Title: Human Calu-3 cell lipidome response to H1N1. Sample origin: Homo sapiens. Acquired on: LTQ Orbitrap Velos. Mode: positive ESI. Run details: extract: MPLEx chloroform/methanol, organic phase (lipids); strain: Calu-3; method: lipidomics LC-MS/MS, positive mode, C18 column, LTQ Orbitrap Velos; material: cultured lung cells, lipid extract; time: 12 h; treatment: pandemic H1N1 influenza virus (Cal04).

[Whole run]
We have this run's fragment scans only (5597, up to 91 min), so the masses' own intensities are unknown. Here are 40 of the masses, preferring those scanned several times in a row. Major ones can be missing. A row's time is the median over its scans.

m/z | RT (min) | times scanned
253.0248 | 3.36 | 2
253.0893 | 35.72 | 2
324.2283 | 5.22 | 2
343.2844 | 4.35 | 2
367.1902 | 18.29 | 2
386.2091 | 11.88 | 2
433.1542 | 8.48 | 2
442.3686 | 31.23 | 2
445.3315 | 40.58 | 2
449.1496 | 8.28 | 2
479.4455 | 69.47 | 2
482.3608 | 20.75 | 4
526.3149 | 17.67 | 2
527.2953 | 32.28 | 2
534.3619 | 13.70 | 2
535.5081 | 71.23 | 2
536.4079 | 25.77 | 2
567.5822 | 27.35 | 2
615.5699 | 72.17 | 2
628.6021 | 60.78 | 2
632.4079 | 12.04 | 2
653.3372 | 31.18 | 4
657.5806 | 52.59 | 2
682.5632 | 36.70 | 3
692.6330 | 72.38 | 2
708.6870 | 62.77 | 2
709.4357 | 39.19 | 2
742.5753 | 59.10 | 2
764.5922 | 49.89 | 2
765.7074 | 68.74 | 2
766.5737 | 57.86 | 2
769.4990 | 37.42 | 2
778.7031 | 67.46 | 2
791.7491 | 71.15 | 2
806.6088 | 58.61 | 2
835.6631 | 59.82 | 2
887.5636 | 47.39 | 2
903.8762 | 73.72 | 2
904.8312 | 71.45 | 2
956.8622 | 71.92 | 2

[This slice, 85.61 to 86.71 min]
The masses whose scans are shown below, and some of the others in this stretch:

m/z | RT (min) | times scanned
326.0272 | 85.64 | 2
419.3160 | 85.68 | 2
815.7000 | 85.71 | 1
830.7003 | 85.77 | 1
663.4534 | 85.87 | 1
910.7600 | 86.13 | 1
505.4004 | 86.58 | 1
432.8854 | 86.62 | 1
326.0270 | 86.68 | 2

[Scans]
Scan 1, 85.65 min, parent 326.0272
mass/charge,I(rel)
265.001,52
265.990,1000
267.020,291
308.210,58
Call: Likely inorganic or metal-containing ion. This scan alone may not settle the call. Confidence 0.78.

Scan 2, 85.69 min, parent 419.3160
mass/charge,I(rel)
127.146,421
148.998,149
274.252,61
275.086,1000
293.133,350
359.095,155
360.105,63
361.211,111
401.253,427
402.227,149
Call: Tentative composition C26H43O4+. This scan alone may not settle the call. Much of the strong signal is not assigned to this ion.

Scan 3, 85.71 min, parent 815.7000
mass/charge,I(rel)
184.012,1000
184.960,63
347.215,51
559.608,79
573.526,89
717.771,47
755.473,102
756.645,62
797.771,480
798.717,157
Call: Tentative composition C47H96N2O6P+.

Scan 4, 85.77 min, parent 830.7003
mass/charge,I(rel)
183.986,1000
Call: Tentative composition C48H97NO7P+. This scan alone may not settle the call.

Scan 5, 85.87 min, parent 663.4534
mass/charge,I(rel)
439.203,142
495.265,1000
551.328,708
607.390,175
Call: Likely Tris(2,4-di-tert-butylphenyl)phosphate, CC(C)(C)c1ccc(OP(=O)(Oc2ccc(C(C)(C)C)cc2C(C)(C)C)Oc2ccc(C(C)(C)C)cc2C(C)(C)C)c(C(C)(C)C)c1 (C42H63O4P, [M+H]+). Confidence 0.80. Class: Organic phosphoric acids and derivatives.
Possible structures for C42H63O4P [M+H]+ (probability):
- Tris(2,4-di-tert-butylphenyl)phosphate, CC(C)(C)c1ccc(OP(=O)(Oc2ccc(C(C)(C)C)cc2C(C)(C)C)Oc2ccc(C(C)(C)C)cc2C(C)(C)C)c(C(C)(C)C)c1 (80%)
- tris(3,5-ditert-butylphenyl) phosphate, CC(C)(C)c1cc(OP(=O)(Oc2cc(C(C)(C)C)cc(C(C)(C)C)c2)Oc2cc(C(C)(C)C)cc(C(C)(C)C)c2)cc(C(C)(C)C)c1 (4%)
- other (16%)
Peak assignments:
- 607.390 C38H56O4P+ loss of C4H8
- 551.328 C34H48O4P+
- 495.265 C30H40O4P+
- 439.203 C26H32O4P+

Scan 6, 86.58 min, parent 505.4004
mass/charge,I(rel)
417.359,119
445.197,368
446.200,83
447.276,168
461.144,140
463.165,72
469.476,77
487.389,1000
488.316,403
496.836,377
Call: Tentative composition C30H53N2O4+.

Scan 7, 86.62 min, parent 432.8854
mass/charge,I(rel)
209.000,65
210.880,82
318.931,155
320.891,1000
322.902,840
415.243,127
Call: Likely inorganic or metal-containing ion. This scan alone may not settle the call. Confidence 0.77.

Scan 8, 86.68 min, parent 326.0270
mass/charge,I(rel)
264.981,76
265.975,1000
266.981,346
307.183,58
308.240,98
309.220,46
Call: Likely inorganic or metal-containing ion. This scan alone may not settle the call. Confidence 0.78.

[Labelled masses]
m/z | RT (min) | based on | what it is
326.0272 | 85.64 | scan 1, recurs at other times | probably an inorganic or metal-containing ion (perhaps background, or a peak's tail)
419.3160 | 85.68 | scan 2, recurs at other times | tentatively C26H43O4+ (the spectrum may be mixed) (perhaps background, or a peak's tail)
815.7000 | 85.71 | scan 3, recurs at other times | tentatively C47H96N2O6P+ (perhaps background, or a peak's tail)
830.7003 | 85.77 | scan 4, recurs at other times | tentatively C48H97NO7P+ (perhaps background, or a peak's tail)
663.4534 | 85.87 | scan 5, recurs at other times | likely Tris(2,4-di-tert-butylphenyl)phosphate, C42H63O4P [M+H]+, usually a lab contaminant (perhaps background, or a peak's tail)
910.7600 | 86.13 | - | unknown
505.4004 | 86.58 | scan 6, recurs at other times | tentatively C30H53N2O4+ (perhaps background, or a peak's tail)
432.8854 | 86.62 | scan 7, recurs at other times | probably an inorganic or metal-containing ion (perhaps background, or a peak's tail)
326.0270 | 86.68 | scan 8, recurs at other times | probably an inorganic or metal-containing ion (perhaps background, or a peak's tail)